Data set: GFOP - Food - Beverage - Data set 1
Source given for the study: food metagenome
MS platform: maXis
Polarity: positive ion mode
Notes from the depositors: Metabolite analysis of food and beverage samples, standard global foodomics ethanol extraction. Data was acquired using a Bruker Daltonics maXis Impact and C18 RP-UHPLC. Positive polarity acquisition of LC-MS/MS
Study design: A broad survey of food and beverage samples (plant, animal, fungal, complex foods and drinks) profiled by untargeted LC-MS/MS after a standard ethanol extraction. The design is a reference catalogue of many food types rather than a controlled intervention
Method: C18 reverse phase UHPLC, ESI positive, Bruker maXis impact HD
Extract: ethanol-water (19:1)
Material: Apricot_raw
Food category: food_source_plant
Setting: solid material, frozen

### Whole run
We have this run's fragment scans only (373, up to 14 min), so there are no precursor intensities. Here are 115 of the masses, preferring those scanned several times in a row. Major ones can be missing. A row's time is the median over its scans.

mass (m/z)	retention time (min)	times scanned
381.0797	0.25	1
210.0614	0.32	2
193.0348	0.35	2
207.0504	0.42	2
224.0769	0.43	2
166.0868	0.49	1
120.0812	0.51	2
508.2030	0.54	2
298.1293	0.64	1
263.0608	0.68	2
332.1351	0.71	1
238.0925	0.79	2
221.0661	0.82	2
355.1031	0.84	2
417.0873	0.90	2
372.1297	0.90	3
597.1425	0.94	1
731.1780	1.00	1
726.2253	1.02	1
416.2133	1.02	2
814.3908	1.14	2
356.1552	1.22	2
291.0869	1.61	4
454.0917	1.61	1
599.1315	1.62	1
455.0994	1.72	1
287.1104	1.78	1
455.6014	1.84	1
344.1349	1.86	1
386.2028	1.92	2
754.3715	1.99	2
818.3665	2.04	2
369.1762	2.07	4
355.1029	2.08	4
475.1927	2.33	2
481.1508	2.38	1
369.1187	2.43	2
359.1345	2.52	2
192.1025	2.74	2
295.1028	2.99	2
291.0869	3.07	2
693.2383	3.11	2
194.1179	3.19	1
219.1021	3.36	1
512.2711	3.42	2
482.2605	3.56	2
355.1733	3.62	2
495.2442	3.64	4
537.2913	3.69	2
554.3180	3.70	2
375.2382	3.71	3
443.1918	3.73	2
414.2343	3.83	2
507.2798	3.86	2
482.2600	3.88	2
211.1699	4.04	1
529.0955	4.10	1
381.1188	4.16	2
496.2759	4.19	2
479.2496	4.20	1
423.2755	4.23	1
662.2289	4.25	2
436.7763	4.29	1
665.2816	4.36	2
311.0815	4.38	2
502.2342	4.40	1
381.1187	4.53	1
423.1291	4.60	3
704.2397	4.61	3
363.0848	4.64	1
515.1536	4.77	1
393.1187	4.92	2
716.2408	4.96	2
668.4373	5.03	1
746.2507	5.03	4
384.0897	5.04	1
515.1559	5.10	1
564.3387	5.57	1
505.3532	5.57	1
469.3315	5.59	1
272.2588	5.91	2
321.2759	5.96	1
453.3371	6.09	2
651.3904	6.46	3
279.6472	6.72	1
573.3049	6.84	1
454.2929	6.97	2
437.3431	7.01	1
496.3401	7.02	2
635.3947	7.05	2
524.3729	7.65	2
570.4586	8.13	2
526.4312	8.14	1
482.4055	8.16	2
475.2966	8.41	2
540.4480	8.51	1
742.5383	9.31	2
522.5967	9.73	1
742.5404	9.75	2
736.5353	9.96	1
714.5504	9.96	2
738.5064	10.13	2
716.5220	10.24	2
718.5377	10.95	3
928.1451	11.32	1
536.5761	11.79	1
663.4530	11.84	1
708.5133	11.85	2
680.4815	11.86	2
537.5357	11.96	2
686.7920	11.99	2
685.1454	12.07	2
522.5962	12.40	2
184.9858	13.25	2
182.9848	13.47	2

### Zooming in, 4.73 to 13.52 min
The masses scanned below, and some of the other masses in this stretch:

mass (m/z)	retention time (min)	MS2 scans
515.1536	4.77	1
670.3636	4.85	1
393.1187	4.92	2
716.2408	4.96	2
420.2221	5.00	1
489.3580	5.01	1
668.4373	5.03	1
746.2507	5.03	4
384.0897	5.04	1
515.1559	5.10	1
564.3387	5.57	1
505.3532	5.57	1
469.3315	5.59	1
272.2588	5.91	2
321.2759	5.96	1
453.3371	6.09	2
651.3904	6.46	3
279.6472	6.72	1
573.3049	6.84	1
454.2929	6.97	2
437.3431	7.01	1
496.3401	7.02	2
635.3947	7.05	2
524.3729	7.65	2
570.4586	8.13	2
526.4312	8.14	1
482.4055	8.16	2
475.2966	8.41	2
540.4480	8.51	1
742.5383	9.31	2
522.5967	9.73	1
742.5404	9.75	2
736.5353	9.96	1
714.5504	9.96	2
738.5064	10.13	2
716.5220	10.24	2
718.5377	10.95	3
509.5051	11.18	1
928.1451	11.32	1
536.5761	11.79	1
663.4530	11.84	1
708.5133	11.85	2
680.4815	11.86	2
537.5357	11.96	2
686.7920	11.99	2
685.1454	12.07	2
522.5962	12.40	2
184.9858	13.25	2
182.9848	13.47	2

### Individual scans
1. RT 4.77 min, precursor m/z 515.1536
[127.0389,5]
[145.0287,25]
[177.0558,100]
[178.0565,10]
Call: Ion formula probably C26H27O11+. Likely class: Cinnamic acids and derivatives.
Peaks: 177.0558 C10H9O3+; 145.0287 C9H5O2+; 127.0389 C6H7O3+

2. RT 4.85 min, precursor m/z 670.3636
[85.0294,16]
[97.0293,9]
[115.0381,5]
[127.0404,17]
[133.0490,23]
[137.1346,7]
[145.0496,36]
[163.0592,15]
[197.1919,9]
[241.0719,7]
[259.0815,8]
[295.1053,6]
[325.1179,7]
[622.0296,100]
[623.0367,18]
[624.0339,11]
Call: Small ions: 97.0293 C5H5O2+, 85.0294 C4H5O2+.

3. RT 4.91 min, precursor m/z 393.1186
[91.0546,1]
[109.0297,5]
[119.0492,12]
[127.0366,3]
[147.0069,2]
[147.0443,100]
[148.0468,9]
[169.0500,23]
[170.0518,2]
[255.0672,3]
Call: Ion formula probably C19H21O9+.
Peaks: 169.0500 C8H9O4+; 147.0443 C9H7O2+; 119.0492 C8H7O+; 109.0297 C6H5O2+

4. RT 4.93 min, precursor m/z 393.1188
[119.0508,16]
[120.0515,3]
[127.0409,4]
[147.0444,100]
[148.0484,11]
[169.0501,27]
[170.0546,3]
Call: Ion formula probably C19H21O9+.
Peaks: 169.0501 C8H9O4+; 147.0444 C9H7O2+

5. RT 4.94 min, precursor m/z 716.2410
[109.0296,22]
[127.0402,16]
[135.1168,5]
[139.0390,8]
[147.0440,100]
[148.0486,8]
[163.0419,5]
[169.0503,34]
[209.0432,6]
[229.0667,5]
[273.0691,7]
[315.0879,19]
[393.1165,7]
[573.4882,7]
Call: Ion C31H42NO18+, likely [M+NH4]+ of C31H38O18; structure open.
Peaks: 315.0879 C17H15O6+; 169.0503 C8H9O4+; 147.0440 C9H7O2+; 139.0390 C7H7O3+; 135.1168 C10H15+; 127.0402 C6H7O3+; 109.0296 C6H5O2+
Chance of each structure for C31H38O18 [M+NH4]+: 5% CC(=O)OCC1OC(OC2(COC(C)=O)OC(COC(=O)C=Cc3ccc(O)cc3)C(OC(C)=O)C2O)C(O)C(OC(C)=O)C1OC(C)=O; 5% CC(=O)OCC1OC(OC2(COC(C)=O)OC(COC(C)=O)C(OC(C)=O)C2OC(=O)C=Cc2ccc(O)cc2)C(OC(C)=O)C(O)C1O; 4% CC(=O)OCC1OC(OC2(COC(C)=O)OC(COC(C)=O)C(O)C2OC(=O)C=Cc2ccc(O)cc2)C(OC(C)=O)C(OC(C)=O)C1O; 86% something else

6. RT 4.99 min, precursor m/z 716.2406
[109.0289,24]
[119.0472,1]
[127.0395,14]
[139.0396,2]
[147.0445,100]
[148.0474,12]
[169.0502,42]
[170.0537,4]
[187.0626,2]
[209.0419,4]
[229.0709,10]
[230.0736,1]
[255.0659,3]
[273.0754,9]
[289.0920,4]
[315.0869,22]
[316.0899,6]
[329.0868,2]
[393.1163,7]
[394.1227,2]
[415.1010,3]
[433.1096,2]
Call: Ion C31H42NO18+, likely [M+NH4]+ of C31H38O18; structure open. Likely class: Carboxylic acids and derivatives.
Peaks: 315.0869 C17H15O6+; 289.0920 C12H17O8+; 273.0754 C15H13O5+; 229.0709 C10H13O6+; 169.0502 C8H9O4+; 147.0445 C9H7O2+; 127.0395 C6H7O3+; 109.0289 C6H5O2+
Chance of each structure for C31H38O18 [M+NH4]+: 5% CC(=O)OCC1OC(OC2(COC(C)=O)OC(COC(=O)C=Cc3ccc(O)cc3)C(OC(C)=O)C2O)C(O)C(OC(C)=O)C1OC(C)=O; 5% CC(=O)OCC1OC(OC2(COC(C)=O)OC(COC(C)=O)C(OC(C)=O)C2OC(=O)C=Cc2ccc(O)cc2)C(OC(C)=O)C(O)C1O; 4% CC(=O)OCC1OC(OC2(COC(C)=O)OC(COC(C)=O)C(O)C2OC(=O)C=Cc2ccc(O)cc2)C(OC(C)=O)C(OC(C)=O)C1O; 86% something else

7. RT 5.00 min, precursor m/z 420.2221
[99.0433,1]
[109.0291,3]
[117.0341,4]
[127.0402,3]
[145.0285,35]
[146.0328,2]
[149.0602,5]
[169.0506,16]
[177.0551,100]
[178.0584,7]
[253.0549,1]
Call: Ion C19H34NO9+, likely [M+NH4]+ of C19H30O9; structure open. A better scan would help confirm this.
Peaks: 177.0551 C10H9O3+; 169.0506 C8H9O4+; 149.0602 C9H9O2+; 145.0285 C9H5O2+; 117.0341 C8H5O+
Chance of each structure for C19H30O9 [M+NH4]+: 36% C=CC(C)(CCC=C(C)C)OC1OC(COC(=O)CC(=O)O)C(O)C(O)C1O; 27% CC(C)=CCCC(C)=CCOC1OC(COC(=O)CC(=O)O)C(O)C(O)C1O; 37% something else

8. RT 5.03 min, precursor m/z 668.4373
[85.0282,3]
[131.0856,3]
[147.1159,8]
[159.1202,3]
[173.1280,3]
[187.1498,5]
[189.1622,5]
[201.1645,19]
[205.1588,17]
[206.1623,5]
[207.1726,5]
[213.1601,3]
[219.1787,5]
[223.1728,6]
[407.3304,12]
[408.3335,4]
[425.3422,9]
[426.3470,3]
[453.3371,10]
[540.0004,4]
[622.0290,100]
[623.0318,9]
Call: Ion formula probably C36H62NO10+. Another ion of the same compound would help confirm this. Some main peaks are unassigned, so the spectrum may be mixed.

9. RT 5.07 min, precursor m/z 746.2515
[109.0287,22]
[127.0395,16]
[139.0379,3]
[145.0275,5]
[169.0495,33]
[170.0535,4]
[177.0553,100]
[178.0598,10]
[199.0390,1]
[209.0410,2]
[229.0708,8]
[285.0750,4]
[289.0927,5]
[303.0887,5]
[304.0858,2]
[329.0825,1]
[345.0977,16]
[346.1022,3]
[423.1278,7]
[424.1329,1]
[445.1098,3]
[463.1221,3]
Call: Ion C32H44NO19+, likely [M+NH4]+ of C32H40O19; structure open. Likely class: Carboxylic acids and derivatives.
Peaks: 423.1278 C20H23O10+; 345.0977 C18H17O7+; 303.0887 C16H15O6+; 289.0927 C12H17O8+; 285.0750 C16H13O5+; 229.0708 C10H13O6+; 177.0553 C10H9O3+; 169.0495 C8H9O4+; 127.0395 C6H7O3+; 109.0287 C6H5O2+

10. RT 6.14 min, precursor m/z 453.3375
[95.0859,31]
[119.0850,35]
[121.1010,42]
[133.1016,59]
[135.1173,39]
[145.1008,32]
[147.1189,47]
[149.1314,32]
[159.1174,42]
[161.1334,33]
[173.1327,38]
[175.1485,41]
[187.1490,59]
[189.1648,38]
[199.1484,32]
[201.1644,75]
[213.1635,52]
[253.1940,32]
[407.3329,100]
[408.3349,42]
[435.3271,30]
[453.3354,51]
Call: Ion formula C30H45O3+; adduct and structure open.
Peaks: 453.3354 precursor; 435.3271 C30H43O2+; 407.3329 C29H43O+; 213.1635 C16H21+; 201.1644 C15H21+; 199.1484 C15H19+; 189.1648 C14H21+; 187.1490 C14H19+; 175.1485 C13H19+; 173.1327 C13H17+; 161.1334 C12H17+; 159.1174 C12H15+; 145.1008 C11H13+; 135.1173 C10H15+; 133.1016 C10H13+; 121.1010 C9H13+; 119.0850 C9H11+; 95.0859 C7H11+

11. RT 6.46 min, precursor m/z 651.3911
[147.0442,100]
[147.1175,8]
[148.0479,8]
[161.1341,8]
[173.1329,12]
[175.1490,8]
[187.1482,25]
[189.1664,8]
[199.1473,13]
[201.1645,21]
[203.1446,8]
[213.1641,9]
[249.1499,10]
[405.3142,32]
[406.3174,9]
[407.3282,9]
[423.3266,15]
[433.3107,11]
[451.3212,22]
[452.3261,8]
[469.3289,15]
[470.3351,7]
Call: Small ions: 173.1329 C13H17+, 147.1175 C11H15+.

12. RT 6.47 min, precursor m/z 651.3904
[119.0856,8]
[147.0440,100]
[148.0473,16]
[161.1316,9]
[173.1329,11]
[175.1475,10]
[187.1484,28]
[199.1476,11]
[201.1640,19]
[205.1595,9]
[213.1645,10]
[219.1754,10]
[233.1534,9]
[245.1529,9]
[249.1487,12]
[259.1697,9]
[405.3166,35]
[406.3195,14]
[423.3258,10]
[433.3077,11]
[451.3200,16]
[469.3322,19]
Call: Small ions: 173.1329 C13H17+, 119.0856 C9H11+.

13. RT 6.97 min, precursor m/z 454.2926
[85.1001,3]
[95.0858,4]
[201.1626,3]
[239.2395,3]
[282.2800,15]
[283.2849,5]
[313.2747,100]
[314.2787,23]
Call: Lipid: LPE 16:0 (C21H44NO7P, [M+H]+).
Peaks: 313.2747 C19H37O3+; 282.2800 C18H36NO+; 95.0858 C7H11+

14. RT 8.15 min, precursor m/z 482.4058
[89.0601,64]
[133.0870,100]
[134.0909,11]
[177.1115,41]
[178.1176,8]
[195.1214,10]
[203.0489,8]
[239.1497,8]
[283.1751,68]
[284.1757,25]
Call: Ion C25H56NO7+, likely [M+NH4]+ of C25H52O7; structure open. Likely class: Organooxygen compounds.
Peaks: 283.1751 C12H27O7+; 239.1497 C10H23O6+
Chance of each structure for C25H52O7 [M+NH4]+: 27% CCCCCCCCCCCCCOCCOCCOCCOCCOCCOCCO; 8% CCCCCCCCCCCC(C)OCCOCCOCCOCCOCCOCCO (in silico); 65% something else

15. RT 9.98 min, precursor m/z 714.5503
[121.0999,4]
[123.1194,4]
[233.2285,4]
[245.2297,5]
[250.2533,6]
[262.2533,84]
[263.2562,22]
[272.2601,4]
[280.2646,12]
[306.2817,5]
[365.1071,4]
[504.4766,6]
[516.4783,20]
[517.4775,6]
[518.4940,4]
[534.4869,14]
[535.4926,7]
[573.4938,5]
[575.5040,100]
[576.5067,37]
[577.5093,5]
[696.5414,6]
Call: Tentatively the lipid HexCer 34:2;O3 (C40H75NO9, [M+H]+).
Peaks: 696.5414 C40H74NO8+; 575.5040 C37H67O4+; 534.4869 C34H64NO3+; 518.4940 C34H64NO2+; 517.4775 C38H61+; 516.4783 C34H62NO2+; 504.4766 C33H62NO2+; 280.2646 C18H34NO+; 272.2601 C16H34NO2+; 262.2533 C18H32N+; 250.2533 C17H32N+

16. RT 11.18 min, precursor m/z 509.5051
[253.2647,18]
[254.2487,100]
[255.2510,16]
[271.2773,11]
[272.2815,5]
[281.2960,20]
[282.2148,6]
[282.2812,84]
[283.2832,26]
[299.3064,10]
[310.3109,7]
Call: Ion C32H65N2O2+, likely [M+H]+ of C32H64N2O2; structure open. Likely class: Fatty Acyls.
Peaks: 310.3109 C20H40NO+; 299.3064 C18H39N2O+; 282.2812 C18H36NO+; 281.2960 C18H37N2+; 254.2487 C16H32NO+; 253.2647 C16H33N2+
Chance of each structure for C32H64N2O2 [M+H]+: 50% N-[2-(tetradecanoylamino)ethyl]hexadecanamide, CCCCCCCCCCCCCCCC(=O)NCCNC(=O)CCCCCCCCCCCCC; 50% something else

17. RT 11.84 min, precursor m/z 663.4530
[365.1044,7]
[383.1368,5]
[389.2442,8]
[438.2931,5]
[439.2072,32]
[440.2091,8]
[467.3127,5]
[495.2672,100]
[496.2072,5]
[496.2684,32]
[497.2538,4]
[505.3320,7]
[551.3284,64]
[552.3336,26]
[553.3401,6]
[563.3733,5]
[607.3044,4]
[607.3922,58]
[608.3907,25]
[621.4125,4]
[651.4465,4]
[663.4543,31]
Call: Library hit: Tris(2,4-di-tert-butylphenyl)phosphate; C42H63O4P; [M+H]+; O(c1ccc(C(C)(C)C)cc1C(C)(C)C)P(=O)(Oc1ccc(C(C)(C)C)cc1C(C)(C)C)Oc1ccc(C(C)(C)C)cc1C(C)(C)C. No standard was run, so an isomer is possible. Compound class: Organic acids and derivatives > Organic phosphoric acids and derivatives.
Peaks: 663.4543 precursor; 607.3922 C38H56O4P+; 551.3284 C34H48O4P+; 495.2672 C30H40O4P+

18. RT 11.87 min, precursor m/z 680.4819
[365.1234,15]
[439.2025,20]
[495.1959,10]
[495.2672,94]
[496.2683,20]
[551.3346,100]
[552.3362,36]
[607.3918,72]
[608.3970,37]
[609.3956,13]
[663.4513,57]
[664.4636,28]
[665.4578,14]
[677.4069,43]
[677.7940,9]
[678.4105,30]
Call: Elutes with scan 17, and together they fit one molecule, C42H63O4P, as [M+H]+ there and [M+NH4]+ here. That would make the ion C42H67NO4P+.

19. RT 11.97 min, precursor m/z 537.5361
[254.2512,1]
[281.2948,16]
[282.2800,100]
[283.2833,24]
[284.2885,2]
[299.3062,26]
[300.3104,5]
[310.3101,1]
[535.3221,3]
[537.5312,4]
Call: Tentatively N-[2-(hexadecanoylamino)ethyl]hexadecanamide, CCCCCCCCCCCCCCCC(=O)NCCNC(=O)CCCCCCCCCCCCCCC or a related isomer (C34H68N2O2, [M+H]+). Likely class: Fatty Acyls.
Peaks: 537.5312 precursor; 299.3062 C18H39N2O+; 282.2800 C18H36NO+; 281.2948 C18H37N2+

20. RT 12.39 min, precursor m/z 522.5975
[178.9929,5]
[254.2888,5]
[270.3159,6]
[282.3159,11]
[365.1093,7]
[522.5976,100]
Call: Ion formula C36H76N+; adduct and structure open. Likely class: Organonitrogen compounds.
Peaks: 522.5976 precursor; 282.3159 C19H40N+; 270.3159 C18H40N+

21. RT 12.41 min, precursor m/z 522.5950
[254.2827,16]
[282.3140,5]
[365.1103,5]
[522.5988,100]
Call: Ion formula C36H76N+; adduct and structure open. A better scan would help confirm this.

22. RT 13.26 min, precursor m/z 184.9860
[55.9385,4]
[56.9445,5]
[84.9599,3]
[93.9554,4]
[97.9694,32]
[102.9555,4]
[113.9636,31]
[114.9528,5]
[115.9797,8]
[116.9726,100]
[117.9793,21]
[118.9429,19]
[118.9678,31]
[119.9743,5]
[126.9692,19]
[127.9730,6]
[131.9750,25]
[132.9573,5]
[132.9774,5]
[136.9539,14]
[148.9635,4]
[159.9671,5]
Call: Likely inorganic or metal-containing ion.

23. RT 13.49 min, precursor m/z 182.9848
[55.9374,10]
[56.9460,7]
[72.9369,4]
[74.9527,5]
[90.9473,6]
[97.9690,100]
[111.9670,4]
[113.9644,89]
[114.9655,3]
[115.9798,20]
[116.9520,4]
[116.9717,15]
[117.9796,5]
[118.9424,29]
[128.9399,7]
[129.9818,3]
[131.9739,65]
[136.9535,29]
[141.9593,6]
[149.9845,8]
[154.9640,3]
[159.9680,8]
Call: Likely inorganic or metal-containing ion.

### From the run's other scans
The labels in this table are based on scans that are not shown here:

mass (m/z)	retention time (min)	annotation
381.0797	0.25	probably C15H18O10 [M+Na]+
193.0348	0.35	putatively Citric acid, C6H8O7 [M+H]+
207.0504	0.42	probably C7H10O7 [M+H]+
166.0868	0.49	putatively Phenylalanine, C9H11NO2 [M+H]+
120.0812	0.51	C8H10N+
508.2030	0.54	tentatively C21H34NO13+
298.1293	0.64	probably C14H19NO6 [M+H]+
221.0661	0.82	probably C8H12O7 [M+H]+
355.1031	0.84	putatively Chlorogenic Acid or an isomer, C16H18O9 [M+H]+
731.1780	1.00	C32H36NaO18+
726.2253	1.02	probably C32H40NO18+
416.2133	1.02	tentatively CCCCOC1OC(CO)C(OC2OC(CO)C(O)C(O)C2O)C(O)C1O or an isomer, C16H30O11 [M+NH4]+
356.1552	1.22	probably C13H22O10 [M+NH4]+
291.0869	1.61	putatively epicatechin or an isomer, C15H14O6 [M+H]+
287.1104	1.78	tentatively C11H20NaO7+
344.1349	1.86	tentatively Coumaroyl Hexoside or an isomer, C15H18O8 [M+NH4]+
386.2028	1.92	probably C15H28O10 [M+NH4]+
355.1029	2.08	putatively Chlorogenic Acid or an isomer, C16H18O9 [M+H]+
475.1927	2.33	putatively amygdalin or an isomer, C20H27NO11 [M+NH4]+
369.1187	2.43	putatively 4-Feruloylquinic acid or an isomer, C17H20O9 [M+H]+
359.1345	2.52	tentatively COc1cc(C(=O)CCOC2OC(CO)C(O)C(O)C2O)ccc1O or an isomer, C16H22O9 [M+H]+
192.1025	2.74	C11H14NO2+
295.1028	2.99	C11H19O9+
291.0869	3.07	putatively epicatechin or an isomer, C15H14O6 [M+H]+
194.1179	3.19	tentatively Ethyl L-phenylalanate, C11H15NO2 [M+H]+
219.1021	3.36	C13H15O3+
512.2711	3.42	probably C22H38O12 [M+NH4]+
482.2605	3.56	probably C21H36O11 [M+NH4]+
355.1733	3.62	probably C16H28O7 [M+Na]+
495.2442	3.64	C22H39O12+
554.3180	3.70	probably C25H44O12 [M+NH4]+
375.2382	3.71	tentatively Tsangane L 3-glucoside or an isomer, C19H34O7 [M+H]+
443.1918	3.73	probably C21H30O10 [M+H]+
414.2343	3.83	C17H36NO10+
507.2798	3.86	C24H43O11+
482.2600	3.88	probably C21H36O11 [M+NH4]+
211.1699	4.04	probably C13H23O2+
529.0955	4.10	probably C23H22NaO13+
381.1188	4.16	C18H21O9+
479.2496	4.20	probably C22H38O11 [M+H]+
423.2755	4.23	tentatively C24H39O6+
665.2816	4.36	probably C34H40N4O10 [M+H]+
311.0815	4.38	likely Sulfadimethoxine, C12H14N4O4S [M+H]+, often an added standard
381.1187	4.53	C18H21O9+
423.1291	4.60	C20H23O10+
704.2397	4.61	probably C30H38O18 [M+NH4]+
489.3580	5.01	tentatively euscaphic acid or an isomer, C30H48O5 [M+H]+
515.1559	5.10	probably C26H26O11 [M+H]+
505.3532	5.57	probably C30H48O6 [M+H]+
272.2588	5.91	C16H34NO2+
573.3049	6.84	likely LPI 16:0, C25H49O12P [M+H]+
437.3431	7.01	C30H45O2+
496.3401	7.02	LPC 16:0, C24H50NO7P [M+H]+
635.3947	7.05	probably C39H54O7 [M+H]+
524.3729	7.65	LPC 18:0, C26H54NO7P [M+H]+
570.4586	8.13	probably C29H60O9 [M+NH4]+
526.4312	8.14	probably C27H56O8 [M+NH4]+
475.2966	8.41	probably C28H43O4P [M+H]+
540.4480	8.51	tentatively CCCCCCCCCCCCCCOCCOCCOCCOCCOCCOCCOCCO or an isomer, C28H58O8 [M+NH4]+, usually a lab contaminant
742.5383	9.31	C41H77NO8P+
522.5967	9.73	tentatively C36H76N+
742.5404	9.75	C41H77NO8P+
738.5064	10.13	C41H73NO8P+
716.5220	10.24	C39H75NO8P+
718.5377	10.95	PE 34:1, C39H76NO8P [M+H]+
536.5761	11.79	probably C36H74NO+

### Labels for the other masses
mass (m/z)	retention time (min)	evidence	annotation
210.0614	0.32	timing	probably [M+NH4]+ of the molecule that gives 193.0348 (putatively Citric acid)
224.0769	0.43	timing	probably [M+NH4]+ of the molecule that gives 207.0504 (C7H10O7)
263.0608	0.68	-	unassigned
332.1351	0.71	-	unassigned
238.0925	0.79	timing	probably [M+NH4]+ of the molecule that gives 221.0661 (C8H12O7)
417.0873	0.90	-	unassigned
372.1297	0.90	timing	probably [M+NH4]+ of the molecule that gives 355.1031 (putatively Chlorogenic Acid or an isomer)
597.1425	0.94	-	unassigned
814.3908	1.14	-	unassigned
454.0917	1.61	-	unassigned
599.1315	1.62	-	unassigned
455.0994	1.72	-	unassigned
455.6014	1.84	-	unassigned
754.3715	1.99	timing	probably [2M+NH4]+ of the molecule that gives 386.2028 (C15H28O10)
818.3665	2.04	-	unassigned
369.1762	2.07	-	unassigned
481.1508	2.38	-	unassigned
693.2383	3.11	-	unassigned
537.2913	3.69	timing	probably [M+H]+ of the molecule that gives 554.3180 (C25H44O12)
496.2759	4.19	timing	probably [M+NH4]+ of the molecule that gives 479.2496 (C22H38O11)
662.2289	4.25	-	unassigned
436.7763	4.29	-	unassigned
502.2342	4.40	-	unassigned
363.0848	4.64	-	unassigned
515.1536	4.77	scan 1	tentatively C26H27O11+
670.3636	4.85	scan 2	unassigned
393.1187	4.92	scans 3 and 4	tentatively C19H21O9+
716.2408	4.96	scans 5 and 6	probably C31H38O18 [M+NH4]+
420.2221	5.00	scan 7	probably C19H30O9 [M+NH4]+
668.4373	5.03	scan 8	tentatively C36H62NO10+ (the spectrum may be mixed)
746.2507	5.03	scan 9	probably C32H40O19 [M+NH4]+
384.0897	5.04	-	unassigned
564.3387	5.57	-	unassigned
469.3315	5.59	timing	probably [M+H-2H2O]+ of the molecule that gives 505.3532 (C30H48O6)
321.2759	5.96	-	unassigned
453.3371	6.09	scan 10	C30H45O3+
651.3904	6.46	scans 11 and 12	unassigned
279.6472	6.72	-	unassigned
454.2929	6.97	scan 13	LPE 16:0, C21H44NO7P [M+H]+
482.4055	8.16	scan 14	probably C25H52O7 [M+NH4]+
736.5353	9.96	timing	probably [M+Na]+ of the molecule that gives 714.5504 (tentatively HexCer 34:2;O3)
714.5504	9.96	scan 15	tentatively HexCer 34:2;O3, C40H75NO9 [M+H]+
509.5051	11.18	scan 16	probably C32H64N2O2 [M+H]+
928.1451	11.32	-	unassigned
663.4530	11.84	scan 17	putatively Tris(2,4-di-tert-butylphenyl)phosphate, C42H63O4P [M+H]+, usually a lab contaminant
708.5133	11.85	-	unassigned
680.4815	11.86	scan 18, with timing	probably [M+NH4]+ of the molecule that gives 663.4530 (putatively Tris(2,4-di-tert-butylphenyl)phosphate), usually a lab contaminant
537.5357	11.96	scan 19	tentatively N-[2-(hexadecanoylamino)ethyl]hexadecanamide or an isomer, C34H68N2O2 [M+H]+, usually a lab contaminant
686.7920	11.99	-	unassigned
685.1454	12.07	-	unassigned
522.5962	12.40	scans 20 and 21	C36H76N+
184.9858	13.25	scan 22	probably an inorganic or metal-containing ion
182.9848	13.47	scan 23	probably an inorganic or metal-containing ion

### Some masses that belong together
- At 0.35 min, 2 masses probably come from one molecule, putatively Citric acid (C6H8O7): 193.0348 [M+H]+ and 210.0614 [M+NH4]+.
- At 0.42 min, 2 masses probably come from one molecule, C7H10O7: 207.0504 [M+H]+ and 224.0769 [M+NH4]+.
- At 0.82 min, 2 masses probably come from one molecule, C8H12O7: 221.0661 [M+H]+ and 238.0925 [M+NH4]+.
- At 0.84 min, 2 masses probably come from one molecule, putatively Chlorogenic Acid or an isomer (C16H18O9): 355.1031 [M+H]+ and 372.1297 [M+NH4]+.
- At 1.92 min, 2 masses probably come from one molecule, C15H28O10: 386.2028 [M+NH4]+ and 754.3715 [2M+NH4]+.
- At 3.70 min, 2 masses probably come from one molecule, C25H44O12: 554.3180 [M+NH4]+ and 537.2913 [M+H]+.
- At 4.20 min, 2 masses probably come from one molecule, C22H38O11: 479.2496 [M+H]+ and 496.2759 [M+NH4]+.
- At 5.57 min, 2 masses probably come from one molecule, C30H48O6: 505.3532 [M+H]+ and 469.3315 [M+H-2H2O]+.
- At 9.96 min, 2 masses probably come from one molecule, tentatively HexCer 34:2;O3 (C40H75NO9): 714.5504 [M+H]+ and 736.5353 [M+Na]+.
- At 11.84 min, 2 masses probably come from one molecule, putatively Tris(2,4-di-tert-butylphenyl)phosphate (C42H63O4P), usually a lab contaminant: 663.4530 [M+H]+ and 680.4815 [M+NH4]+.